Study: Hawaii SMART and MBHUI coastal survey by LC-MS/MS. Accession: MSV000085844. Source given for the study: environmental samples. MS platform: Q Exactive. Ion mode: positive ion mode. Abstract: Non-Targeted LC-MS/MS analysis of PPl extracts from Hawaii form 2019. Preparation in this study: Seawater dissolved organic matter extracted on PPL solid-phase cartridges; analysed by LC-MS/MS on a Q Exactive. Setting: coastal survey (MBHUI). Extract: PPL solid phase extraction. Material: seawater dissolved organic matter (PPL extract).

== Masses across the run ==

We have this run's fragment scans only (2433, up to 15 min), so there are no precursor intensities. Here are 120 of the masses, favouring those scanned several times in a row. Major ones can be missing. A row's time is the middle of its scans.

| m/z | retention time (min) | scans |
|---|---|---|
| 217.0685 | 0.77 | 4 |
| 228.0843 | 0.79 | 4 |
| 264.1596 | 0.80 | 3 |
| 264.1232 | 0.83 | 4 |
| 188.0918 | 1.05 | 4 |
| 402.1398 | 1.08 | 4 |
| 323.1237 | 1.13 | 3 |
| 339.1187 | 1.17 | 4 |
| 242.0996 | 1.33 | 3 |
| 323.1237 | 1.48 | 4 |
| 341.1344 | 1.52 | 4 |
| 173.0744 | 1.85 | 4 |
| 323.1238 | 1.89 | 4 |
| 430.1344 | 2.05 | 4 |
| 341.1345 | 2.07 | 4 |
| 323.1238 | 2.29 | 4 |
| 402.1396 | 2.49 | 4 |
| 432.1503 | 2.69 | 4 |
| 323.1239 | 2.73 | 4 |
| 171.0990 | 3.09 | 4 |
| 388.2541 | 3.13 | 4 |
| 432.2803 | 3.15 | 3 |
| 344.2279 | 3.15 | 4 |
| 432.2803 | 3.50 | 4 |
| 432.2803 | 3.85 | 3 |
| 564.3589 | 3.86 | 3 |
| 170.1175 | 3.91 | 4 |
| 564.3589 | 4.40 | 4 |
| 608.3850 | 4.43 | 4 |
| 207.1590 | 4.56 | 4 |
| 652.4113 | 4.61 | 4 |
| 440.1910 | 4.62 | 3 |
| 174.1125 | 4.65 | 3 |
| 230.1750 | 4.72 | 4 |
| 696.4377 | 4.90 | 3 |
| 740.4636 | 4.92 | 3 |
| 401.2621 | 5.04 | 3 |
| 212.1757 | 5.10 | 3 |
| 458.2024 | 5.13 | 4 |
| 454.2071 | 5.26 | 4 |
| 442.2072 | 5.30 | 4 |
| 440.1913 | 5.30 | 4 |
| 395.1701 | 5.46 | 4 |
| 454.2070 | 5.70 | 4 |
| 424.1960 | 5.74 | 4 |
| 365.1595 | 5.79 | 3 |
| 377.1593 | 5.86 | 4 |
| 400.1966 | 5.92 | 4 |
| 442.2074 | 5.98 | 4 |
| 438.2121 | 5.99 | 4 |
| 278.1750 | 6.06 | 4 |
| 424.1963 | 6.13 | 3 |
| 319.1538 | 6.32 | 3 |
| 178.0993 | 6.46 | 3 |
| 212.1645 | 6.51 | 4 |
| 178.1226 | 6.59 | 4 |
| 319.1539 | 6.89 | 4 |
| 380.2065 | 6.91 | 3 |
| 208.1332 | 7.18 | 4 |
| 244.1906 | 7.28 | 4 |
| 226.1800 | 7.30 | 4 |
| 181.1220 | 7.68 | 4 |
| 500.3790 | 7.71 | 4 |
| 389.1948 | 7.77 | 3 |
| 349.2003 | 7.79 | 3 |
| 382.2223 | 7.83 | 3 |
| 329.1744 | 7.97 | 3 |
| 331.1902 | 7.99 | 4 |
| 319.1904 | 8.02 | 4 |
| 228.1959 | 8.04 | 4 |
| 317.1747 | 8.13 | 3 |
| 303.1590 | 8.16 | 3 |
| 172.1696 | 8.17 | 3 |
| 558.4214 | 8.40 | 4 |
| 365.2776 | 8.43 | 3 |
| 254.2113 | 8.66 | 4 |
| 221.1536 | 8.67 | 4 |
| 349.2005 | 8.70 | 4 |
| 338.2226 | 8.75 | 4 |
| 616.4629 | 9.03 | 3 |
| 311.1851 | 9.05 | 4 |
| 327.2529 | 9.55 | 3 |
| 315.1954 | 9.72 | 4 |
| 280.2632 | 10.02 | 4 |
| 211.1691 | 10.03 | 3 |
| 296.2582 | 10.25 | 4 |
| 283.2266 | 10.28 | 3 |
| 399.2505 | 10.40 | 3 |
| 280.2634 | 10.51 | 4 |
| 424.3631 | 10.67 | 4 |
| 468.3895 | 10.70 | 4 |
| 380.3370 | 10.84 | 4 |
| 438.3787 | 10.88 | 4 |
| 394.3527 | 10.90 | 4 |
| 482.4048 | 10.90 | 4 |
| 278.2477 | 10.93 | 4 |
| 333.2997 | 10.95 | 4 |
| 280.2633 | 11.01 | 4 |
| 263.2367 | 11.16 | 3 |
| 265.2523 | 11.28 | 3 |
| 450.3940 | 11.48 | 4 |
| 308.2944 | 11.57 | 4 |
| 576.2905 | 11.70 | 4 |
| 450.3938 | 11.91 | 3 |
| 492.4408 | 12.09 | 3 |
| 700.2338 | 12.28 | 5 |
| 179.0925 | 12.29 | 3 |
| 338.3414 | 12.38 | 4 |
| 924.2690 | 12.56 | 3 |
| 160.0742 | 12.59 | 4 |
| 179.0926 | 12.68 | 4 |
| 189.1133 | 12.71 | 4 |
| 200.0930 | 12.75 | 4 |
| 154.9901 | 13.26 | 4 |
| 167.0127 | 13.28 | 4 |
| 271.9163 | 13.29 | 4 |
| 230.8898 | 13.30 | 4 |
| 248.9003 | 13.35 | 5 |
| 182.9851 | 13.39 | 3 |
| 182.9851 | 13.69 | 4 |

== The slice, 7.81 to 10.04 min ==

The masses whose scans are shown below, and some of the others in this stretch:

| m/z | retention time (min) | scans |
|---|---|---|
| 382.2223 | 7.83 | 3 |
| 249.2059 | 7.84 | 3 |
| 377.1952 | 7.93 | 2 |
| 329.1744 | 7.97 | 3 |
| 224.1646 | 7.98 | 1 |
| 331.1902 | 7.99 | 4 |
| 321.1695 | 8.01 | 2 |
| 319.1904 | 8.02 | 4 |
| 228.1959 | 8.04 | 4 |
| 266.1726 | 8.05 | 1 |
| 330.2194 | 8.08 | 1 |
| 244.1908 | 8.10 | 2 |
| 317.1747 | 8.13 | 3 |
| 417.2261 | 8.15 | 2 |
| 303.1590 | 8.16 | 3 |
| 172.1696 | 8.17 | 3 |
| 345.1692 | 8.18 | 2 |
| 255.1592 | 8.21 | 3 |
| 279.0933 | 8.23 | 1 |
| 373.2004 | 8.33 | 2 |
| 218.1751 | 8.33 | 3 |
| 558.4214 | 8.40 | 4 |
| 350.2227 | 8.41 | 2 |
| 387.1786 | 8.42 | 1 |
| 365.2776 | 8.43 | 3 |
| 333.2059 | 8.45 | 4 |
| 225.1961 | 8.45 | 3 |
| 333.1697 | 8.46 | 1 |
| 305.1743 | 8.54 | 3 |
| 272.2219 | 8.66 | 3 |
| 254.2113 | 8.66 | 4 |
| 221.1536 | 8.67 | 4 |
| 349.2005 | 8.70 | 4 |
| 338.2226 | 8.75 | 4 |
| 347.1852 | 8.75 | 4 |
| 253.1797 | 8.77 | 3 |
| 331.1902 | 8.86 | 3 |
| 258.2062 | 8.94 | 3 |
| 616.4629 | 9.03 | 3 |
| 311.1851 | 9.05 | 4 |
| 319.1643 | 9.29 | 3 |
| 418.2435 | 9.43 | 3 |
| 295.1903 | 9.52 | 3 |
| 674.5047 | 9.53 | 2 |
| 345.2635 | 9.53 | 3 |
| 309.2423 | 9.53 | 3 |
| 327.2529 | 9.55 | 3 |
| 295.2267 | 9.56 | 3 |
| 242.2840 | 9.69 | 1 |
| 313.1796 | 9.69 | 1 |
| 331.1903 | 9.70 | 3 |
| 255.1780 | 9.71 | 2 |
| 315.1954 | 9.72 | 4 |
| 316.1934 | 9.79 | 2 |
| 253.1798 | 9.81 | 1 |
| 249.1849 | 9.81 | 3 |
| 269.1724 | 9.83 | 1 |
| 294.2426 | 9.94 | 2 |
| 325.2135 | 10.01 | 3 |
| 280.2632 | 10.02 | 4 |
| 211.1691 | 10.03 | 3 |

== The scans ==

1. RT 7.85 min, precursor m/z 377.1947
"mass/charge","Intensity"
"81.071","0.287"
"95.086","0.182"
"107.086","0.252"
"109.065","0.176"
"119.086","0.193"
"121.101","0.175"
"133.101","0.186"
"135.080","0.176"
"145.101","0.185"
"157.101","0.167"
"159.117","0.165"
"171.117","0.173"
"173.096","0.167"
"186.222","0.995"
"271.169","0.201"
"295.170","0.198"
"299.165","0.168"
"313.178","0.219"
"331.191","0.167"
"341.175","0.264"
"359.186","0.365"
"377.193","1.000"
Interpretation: Precursor loses H2O to 359.186, 2 H2O to 341.175, CH2O2 to 331.191. Small ions: 171.117 C13H15+, 159.117 C12H15+, 157.101 C12H13+, 145.101 C11H13+, 135.080 C9H11O+, 133.101 C10H13+, 121.101 C9H13+, 119.086 C9H11+, 109.065 C7H9O+, 107.086 C8H11+, 95.086 C7H11+, 81.071 C6H9+. No confident formula. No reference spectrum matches.

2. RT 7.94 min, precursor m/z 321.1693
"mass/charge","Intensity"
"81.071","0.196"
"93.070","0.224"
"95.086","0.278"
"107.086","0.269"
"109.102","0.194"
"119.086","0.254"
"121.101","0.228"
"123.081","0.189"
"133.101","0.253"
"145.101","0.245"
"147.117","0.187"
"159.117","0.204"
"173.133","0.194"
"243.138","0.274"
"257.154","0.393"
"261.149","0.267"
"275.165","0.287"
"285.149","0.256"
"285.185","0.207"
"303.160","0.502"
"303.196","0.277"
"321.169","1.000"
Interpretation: Likely formula C18H24O5 ([M+H]+, ion C18H25O5+).
Assigned peaks: 81.071 C6H9+ | 93.070 C7H9+ | 95.086 C7H11+ | 107.086 C8H11+ | 109.102 C8H13+ | 119.086 C9H11+ | 121.101 C9H13+ | 123.081 C8H11O+ | 133.101 C10H13+ | 145.101 C11H13+ | 147.117 C11H15+ | 159.117 C12H15+ | 173.133 C13H17+ | 243.138 C16H19O2+ loss of C2H6O3 | 257.154 C17H21O2+ loss of CH2O2 + H2O | 261.149 C16H21O3+ loss of C2H4O2 | 275.165 C17H23O3+ loss of CH2O2 | 285.149 C18H21O3+ loss of 2 H2O | 303.160 C18H23O4+ loss of H2O | 321.169 C18H25O5+ (precursor)

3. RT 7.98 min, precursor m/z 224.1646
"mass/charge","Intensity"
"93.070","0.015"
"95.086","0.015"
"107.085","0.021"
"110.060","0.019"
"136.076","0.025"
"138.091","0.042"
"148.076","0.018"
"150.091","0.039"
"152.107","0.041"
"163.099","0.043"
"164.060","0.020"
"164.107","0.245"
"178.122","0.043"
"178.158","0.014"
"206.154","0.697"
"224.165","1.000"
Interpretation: Likely formula C13H21NO2 ([M+H]+, ion C13H22NO2+).
Assigned peaks: 138.091 C8H12NO+ loss of C5H10O | 152.107 C9H14NO+ loss of C4H8O | 164.107 C10H14NO+ loss of C3H8O | 206.154 C13H20NO+ loss of H2O | 224.165 C13H22NO2+ (precursor)

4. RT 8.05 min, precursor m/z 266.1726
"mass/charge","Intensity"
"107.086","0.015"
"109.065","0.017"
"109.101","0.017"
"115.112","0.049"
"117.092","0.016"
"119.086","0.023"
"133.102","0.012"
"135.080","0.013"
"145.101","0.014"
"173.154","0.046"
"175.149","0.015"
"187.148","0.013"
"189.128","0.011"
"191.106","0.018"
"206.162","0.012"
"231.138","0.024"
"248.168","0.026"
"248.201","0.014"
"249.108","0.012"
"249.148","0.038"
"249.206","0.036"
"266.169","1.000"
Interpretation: Precursor loses NH3 to 249.148. Small ions: 173.154 C10H21O2+, 117.092 C6H13O2+, 115.112 C7H15O+, 109.101 C8H13+. No confident formula. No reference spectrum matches.

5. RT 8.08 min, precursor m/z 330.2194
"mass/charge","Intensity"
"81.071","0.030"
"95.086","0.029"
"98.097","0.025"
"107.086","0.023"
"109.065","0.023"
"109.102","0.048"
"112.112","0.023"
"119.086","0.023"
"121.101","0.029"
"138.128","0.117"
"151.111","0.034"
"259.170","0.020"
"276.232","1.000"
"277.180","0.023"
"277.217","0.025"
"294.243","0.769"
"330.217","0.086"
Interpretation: Precursor loses HCl to 294.243. Small ions: 138.128 C9H16N+. No confident formula. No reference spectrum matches.

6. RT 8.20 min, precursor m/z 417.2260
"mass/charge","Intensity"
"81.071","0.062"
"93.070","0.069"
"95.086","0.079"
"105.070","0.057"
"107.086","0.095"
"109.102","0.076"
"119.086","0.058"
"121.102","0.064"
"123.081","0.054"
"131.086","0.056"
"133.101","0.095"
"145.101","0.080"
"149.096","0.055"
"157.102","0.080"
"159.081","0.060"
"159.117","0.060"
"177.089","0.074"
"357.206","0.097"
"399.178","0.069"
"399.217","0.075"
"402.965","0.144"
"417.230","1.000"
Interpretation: Ion formula C24H33O6+; adduct and structure open. This scan alone may not settle the call.
Possible structures for C24H32O6 [M+H]+ (probability): Terreustoxin H, C=C1CC2C3(C)CCC(=O)C(C)(C)C3C(O)C(=O)C2(C)C2C(=O)OC(C)C(=O)C12C, p=0.21 | Atranone C, CC1=CCC2=C(C(C)C)CC(=O)OC2(C)CCC(C)=C2OC(=O)C3C2C1OC3(C)O, p=0.05 | Bufarenogin, CC12CCC(O)CC1CCC1C2C(=O)C(O)C2(C)C(c3ccc(=O)oc3)CCC12O, p=0.03 | none of these, p=0.71
Assigned peaks: 81.071 C6H9+ | 93.070 C7H9+ | 95.086 C7H11+ | 105.070 C8H9+ | 107.086 C8H11+ | 109.102 C8H13+ | 119.086 C9H11+ | 121.102 C9H13+ | 123.081 C8H11O+ | 131.086 C10H11+ | 133.101 C10H13+ | 145.101 C11H13+ | 149.096 C10H13O+ | 157.102 C12H13+ | 159.081 C11H11O+ | 159.117 C12H15+ | 399.217 C24H31O5+ loss of H2O | 417.230 C24H33O6+ (precursor)

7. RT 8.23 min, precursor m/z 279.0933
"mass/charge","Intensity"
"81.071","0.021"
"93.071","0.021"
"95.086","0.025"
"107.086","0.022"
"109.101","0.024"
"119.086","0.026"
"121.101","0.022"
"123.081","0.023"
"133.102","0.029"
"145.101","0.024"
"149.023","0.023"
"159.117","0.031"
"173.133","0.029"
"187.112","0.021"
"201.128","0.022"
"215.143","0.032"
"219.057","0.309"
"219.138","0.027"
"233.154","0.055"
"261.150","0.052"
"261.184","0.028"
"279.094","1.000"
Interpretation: Ion formula C18H16OP+; adduct and structure open.

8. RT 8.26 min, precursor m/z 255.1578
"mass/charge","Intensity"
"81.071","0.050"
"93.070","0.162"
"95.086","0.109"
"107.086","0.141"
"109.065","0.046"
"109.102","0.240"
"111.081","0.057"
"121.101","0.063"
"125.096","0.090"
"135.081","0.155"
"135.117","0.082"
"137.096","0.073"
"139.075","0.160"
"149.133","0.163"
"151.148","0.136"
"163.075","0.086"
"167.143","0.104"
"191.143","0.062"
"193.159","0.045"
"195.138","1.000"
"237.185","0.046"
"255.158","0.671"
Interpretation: Precursor loses C2H4O2 to 195.138, C6H10O4 to 109.102. Small ions: 151.148 C11H19+, 149.133 C11H17+, 135.117 C10H15+, 135.081 C9H11O+, 125.096 C8H13O+, 121.101 C9H13+, 111.081 C7H11O+, 109.102 C8H13+, 107.086 C8H11+, 95.086 C7H11+, 93.070 C7H9+. No confident formula. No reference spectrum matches.

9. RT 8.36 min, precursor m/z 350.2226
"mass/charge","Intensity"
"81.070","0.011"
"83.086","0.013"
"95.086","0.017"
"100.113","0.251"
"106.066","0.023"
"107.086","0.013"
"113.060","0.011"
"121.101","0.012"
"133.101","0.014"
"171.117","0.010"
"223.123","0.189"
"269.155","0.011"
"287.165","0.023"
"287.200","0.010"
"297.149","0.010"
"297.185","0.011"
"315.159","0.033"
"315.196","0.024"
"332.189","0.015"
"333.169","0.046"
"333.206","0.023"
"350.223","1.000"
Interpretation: Small ions: 133.101 C10H13+, 107.086 C8H11+, 106.066 C7H8N+, 100.113 C6H14N+, 95.086 C7H11+, 83.086 C6H11+. No confident formula. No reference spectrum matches.

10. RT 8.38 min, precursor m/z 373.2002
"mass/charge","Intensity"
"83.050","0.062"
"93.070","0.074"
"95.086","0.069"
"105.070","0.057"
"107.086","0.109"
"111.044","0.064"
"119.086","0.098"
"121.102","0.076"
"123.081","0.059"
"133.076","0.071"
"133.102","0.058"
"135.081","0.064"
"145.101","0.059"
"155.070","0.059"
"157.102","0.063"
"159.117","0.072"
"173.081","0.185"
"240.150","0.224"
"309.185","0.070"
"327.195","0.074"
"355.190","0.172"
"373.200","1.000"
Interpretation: Ion formula probably C22H29O5+.
Assigned peaks: 83.050 C5H7O+ | 93.070 C7H9+ | 95.086 C7H11+ | 105.070 C8H9+ | 107.086 C8H11+ | 111.044 C6H7O2+ | 119.086 C9H11+ | 121.102 C9H13+ | 123.081 C8H11O+ | 133.102 C10H13+ | 135.081 C9H11O+ | 145.101 C11H13+ | 155.070 C8H11O3+ | 157.102 C12H13+ | 159.117 C12H15+ | 173.081 C8H13O4+ | 309.185 C21H25O2+ loss of CH2O2 + H2O | 373.200 C22H29O5+ (precursor)

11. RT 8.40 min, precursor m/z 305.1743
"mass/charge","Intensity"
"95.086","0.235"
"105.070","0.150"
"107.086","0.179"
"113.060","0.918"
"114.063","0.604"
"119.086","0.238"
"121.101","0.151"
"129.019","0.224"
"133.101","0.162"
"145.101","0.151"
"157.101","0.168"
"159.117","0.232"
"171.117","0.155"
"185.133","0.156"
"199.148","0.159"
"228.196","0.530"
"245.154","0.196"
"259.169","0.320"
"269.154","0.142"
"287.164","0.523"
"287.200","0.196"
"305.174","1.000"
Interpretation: Precursor loses H2O to 287.164, CH2O2 to 259.169, C2H4O2 to 245.154, C6H10O4 to 159.117. Small ions: 171.117 C13H15+, 157.101 C12H13+, 145.101 C11H13+, 133.101 C10H13+, 129.019 C5H5O4+, 121.101 C9H13+, 119.086 C9H11+, 113.060 C6H9O2+, 107.086 C8H11+, 105.070 C8H9+, 95.086 C7H11+. No confident formula. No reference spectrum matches.

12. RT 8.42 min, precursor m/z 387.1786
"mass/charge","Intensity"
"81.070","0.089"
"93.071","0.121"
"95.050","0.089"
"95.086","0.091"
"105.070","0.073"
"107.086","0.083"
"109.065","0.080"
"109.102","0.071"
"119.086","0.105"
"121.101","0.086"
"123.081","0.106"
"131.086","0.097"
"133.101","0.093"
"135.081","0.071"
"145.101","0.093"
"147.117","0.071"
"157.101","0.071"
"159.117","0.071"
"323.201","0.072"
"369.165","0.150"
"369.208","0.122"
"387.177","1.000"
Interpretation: Ion formula probably C20H28NaO6+. This ion alone may not settle the call.
Assigned peaks: 81.070 C6H9+ | 93.071 C7H9+ | 95.050 C6H7O+ | 95.086 C7H11+ | 105.070 C8H9+ | 107.086 C8H11+ | 109.065 C7H9O+ | 109.102 C8H13+ | 119.086 C9H11+ | 121.101 C9H13+ | 123.081 C8H11O+ | 131.086 C10H11+ | 133.101 C10H13+ | 135.081 C9H11O+ | 145.101 C11H13+ | 147.117 C11H15+ | 157.101 C12H13+ | 159.117 C12H15+ | 387.177 C20H28NaO6+ (precursor)

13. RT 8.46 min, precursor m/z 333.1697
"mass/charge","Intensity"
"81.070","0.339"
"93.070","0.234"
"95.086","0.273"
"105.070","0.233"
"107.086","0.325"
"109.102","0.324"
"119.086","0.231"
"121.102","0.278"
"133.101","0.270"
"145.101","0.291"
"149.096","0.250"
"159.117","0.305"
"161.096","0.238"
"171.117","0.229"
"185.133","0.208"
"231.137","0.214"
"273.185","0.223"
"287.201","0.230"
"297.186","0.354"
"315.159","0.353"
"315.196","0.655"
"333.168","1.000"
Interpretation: Precursor loses H2O to 315.159, C6H10O5 to 171.117. Small ions: 171.117 C13H15+, 161.096 C11H13O+, 149.096 C10H13O+, 133.101 C10H13+, 121.102 C9H13+, 119.086 C9H11+, 109.102 C8H13+, 107.086 C8H11+, 105.070 C8H9+, 95.086 C7H11+, 93.070 C7H9+, 81.070 C6H9+. No confident formula. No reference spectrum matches.

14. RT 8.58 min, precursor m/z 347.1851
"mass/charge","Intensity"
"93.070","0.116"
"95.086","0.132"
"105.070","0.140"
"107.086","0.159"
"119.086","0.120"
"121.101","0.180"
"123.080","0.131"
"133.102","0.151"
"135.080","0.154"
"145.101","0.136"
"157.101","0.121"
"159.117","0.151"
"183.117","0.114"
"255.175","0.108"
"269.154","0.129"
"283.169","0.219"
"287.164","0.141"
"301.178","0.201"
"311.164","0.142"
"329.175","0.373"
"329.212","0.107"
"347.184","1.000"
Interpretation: Precursor loses H2O to 329.175, 2 H2O to 311.164, C2H4O2 to 287.164, CH2O2 + H2O to 283.169. Small ions: 159.117 C12H15+, 157.101 C12H13+, 145.101 C11H13+, 135.080 C9H11O+, 133.102 C10H13+, 123.080 C8H11O+, 121.101 C9H13+, 119.086 C9H11+, 107.086 C8H11+, 105.070 C8H9+, 95.086 C7H11+, 93.070 C7H9+. No confident formula. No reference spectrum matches.

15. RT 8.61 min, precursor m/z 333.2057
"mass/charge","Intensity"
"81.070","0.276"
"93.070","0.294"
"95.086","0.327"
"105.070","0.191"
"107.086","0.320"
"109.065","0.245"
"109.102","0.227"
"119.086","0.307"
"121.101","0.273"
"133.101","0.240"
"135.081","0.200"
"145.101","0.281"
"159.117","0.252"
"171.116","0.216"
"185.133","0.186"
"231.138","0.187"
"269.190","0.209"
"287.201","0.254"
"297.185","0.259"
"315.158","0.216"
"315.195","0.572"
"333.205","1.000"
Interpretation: Likely formula C20H28O4 ([M+H]+, ion C20H29O4+).
Assigned peaks: 81.070 C6H9+ | 93.070 C7H9+ | 95.086 C7H11+ | 105.070 C8H9+ | 107.086 C8H11+ | 109.065 C7H9O+ | 109.102 C8H13+ | 119.086 C9H11+ | 121.101 C9H13+ | 133.101 C10H13+ | 135.081 C9H11O+ | 145.101 C11H13+ | 159.117 C12H15+ | 171.116 C13H15+ | 185.133 C14H17+ | 231.138 C15H19O2+ | 269.190 C19H25O+ loss of CH2O2 + H2O | 287.201 C19H27O2+ loss of CH2O2 | 297.185 C20H25O2+ loss of 2 H2O | 333.205 C20H29O4+ (precursor)

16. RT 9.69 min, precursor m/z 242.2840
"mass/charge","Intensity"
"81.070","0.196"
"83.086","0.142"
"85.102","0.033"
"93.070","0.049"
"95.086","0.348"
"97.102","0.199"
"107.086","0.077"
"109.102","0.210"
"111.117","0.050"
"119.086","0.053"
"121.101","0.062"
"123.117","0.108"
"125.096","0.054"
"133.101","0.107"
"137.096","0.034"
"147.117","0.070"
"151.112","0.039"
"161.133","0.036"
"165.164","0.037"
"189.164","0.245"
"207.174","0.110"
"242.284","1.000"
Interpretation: Ion formula probably C16H36N+.

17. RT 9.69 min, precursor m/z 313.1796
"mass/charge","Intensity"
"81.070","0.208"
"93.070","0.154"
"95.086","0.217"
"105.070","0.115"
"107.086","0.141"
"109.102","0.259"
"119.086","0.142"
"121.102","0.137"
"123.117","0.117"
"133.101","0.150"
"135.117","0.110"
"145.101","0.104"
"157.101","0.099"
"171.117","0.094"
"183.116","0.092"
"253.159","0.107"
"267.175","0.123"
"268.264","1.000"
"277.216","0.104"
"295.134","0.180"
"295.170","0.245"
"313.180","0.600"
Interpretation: Ion formula C20H25O3+; adduct and structure open.
Assigned peaks: 81.070 C6H9+ | 93.070 C7H9+ | 95.086 C7H11+ | 105.070 C8H9+ | 107.086 C8H11+ | 109.102 C8H13+ | 119.086 C9H11+ | 121.102 C9H13+ | 123.117 C9H15+ | 133.101 C10H13+ | 135.117 C10H15+ | 145.101 C11H13+ | 157.101 C12H13+ | 171.117 C13H15+ | 183.116 C14H15+ | 253.159 C18H21O+ loss of C2H4O2 | 267.175 C19H23O+ loss of CH2O2 | 295.170 C20H23O2+ loss of H2O | 313.180 C20H25O3+ (precursor)

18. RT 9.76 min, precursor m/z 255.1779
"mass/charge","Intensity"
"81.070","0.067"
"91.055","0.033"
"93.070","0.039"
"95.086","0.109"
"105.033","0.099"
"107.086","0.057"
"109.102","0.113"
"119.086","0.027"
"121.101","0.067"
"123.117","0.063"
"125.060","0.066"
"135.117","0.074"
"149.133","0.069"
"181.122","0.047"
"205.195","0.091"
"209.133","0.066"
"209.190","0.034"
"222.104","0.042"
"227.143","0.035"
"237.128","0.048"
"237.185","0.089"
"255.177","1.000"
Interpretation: Ion formula probably C15H27OS+. This scan alone may not settle the call.
Assigned peaks: 81.070 C6H9+ | 91.055 C7H7+ | 93.070 C7H9+ | 95.086 C7H11+ | 107.086 C8H11+ | 109.102 C8H13+ | 119.086 C9H11+ | 121.101 C9H13+ | 123.117 C9H15+ | 135.117 C10H15+ | 149.133 C11H17+ | 205.195 C15H25+ loss of H2OS | 209.190 C14H25O+ loss of CH2S | 255.177 C15H27OS+ (precursor)

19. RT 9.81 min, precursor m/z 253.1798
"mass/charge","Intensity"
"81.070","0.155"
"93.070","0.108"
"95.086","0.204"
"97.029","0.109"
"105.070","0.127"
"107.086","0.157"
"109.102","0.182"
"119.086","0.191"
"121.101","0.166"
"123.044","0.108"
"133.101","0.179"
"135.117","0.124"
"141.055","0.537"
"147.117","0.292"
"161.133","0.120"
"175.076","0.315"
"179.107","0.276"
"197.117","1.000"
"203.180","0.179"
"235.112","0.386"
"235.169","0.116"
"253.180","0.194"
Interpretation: Likely formula C15H24O3 ([M+H]+, ion C15H25O3+).
Assigned peaks: 81.070 C6H9+ | 93.070 C7H9+ | 95.086 C7H11+ | 97.029 C5H5O2+ | 105.070 C8H9+ | 107.086 C8H11+ | 109.102 C8H13+ | 119.086 C9H11+ | 121.101 C9H13+ | 123.044 C7H7O2+ | 133.101 C10H13+ | 135.117 C10H15+ | 141.055 C7H9O3+ | 147.117 C11H15+ | 161.133 C12H17+ loss of C3H8O3 | 179.107 C11H15O2+ loss of C4H10O | 197.117 C11H17O3+ loss of C4H8 | 253.180 C15H25O3+ (precursor)

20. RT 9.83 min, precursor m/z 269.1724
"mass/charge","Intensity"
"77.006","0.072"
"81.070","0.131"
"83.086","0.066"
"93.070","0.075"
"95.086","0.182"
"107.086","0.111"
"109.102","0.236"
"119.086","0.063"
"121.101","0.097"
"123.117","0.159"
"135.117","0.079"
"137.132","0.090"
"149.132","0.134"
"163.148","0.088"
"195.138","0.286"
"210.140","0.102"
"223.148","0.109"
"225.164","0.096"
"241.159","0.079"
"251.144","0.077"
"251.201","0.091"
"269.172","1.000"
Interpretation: Small ions: 83.086 C6H11+. No confident formula. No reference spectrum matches.

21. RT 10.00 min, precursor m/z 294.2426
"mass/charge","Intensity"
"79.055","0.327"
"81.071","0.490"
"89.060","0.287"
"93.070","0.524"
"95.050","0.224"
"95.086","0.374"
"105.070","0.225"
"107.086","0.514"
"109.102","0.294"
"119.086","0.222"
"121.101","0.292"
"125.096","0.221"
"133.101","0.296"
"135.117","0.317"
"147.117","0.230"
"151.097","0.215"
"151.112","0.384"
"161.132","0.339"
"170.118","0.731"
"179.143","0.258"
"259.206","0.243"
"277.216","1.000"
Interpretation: Ion formula C18H32NO2+; adduct and structure open.
Assigned peaks: 79.055 C6H7+ | 81.071 C6H9+ | 93.070 C7H9+ | 95.050 C6H7O+ | 95.086 C7H11+ | 105.070 C8H9+ | 107.086 C8H11+ | 109.102 C8H13+ | 119.086 C9H11+ | 121.101 C9H13+ | 125.096 C8H13O+ | 133.101 C10H13+ | 135.117 C10H15+ | 147.117 C11H15+ | 151.112 C10H15O+ | 161.132 C12H17+ | 170.118 C9H16NO2+ | 179.143 C12H19O+ | 259.206 C18H27O+ loss of H2O + NH3

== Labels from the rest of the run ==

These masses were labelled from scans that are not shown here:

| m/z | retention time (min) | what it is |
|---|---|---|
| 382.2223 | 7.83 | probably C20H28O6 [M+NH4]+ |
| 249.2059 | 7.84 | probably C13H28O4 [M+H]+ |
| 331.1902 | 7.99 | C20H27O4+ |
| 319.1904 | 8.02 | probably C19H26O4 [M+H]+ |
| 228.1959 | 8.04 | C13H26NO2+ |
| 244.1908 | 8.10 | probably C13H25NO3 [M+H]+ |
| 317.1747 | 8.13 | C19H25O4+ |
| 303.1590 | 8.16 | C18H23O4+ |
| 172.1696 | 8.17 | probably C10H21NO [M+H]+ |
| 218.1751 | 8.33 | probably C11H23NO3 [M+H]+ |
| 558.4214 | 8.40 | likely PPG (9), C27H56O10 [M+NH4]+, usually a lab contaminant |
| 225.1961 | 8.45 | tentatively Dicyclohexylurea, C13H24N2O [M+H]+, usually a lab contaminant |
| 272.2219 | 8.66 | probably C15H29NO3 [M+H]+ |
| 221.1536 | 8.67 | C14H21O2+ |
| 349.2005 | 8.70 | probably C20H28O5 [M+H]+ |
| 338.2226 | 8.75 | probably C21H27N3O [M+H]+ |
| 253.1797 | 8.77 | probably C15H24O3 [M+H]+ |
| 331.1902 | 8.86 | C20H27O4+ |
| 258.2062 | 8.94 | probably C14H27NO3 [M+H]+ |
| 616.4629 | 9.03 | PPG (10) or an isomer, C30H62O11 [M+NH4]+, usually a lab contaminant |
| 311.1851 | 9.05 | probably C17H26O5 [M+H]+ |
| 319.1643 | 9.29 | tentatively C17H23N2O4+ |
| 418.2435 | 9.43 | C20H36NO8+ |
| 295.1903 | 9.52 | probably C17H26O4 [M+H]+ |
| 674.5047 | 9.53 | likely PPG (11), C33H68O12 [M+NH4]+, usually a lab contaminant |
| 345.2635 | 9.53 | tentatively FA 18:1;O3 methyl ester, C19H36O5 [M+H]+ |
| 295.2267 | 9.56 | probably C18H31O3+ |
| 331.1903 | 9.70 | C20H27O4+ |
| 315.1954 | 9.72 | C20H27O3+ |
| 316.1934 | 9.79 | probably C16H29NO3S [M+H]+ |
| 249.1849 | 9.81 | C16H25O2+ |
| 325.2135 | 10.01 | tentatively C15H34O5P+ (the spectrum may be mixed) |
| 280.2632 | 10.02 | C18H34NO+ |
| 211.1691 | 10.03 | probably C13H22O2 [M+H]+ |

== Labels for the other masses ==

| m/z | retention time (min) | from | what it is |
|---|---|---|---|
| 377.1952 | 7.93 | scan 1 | no label |
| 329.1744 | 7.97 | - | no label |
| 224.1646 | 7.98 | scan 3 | probably C13H21NO2 [M+H]+ |
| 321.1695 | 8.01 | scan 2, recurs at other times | probably C18H24O5 [M+H]+ (perhaps background, or a peak's tail) |
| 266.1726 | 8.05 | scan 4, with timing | probably [M+Na]+ of the molecule that gives 244.1908 (C13H25NO3) |
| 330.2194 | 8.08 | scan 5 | no label |
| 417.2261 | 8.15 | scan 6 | probably C24H33O6+ |
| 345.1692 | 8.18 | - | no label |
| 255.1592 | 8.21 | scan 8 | no label |
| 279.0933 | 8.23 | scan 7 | probably C18H16OP+ |
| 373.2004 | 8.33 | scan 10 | tentatively C22H29O5+ |
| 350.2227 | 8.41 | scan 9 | no label |
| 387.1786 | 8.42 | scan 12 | tentatively C20H28NaO6+ |
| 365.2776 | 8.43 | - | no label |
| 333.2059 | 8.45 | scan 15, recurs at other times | probably C20H28O4 [M+H]+ (perhaps background, or a peak's tail) |
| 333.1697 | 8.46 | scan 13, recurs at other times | no label (perhaps background, or a peak's tail) |
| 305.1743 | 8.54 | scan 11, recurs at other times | no label (perhaps background, or a peak's tail) |
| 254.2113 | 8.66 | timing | probably [M+H-H2O]+ of the molecule that gives 272.2219 (C15H29NO3) |
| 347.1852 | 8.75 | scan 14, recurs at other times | no label (perhaps background, or a peak's tail) |
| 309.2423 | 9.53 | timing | probably [M+H-2H2O]+ of the molecule that gives 345.2635 (tentatively FA 18:1;O3 methyl ester) |
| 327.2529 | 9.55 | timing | probably [M+H-H2O]+ of the molecule that gives 345.2635 (tentatively FA 18:1;O3 methyl ester) |
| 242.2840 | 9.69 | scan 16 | tentatively C16H36N+ |
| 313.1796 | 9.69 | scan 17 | C20H25O3+ |
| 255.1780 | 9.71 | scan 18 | tentatively C15H27OS+ |
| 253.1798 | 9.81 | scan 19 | probably C15H24O3 [M+H]+ |
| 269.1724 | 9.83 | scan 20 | no label |
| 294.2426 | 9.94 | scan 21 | C18H32NO2+ |

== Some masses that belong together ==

- At 8.10 min, 2 masses probably come from one molecule, C13H25NO3: 244.1908 [M+H]+ and 266.1726 [M+Na]+.
- At 8.66 min, 2 masses probably come from one molecule, C15H29NO3: 272.2219 [M+H]+ and 254.2113 [M+H-H2O]+.
- At 9.53 min, 3 masses probably come from one molecule, tentatively FA 18:1;O3 methyl ester (C19H36O5): 345.2635 [M+H]+, 327.2529 [M+H-H2O]+ and 309.2423 [M+H-2H2O]+.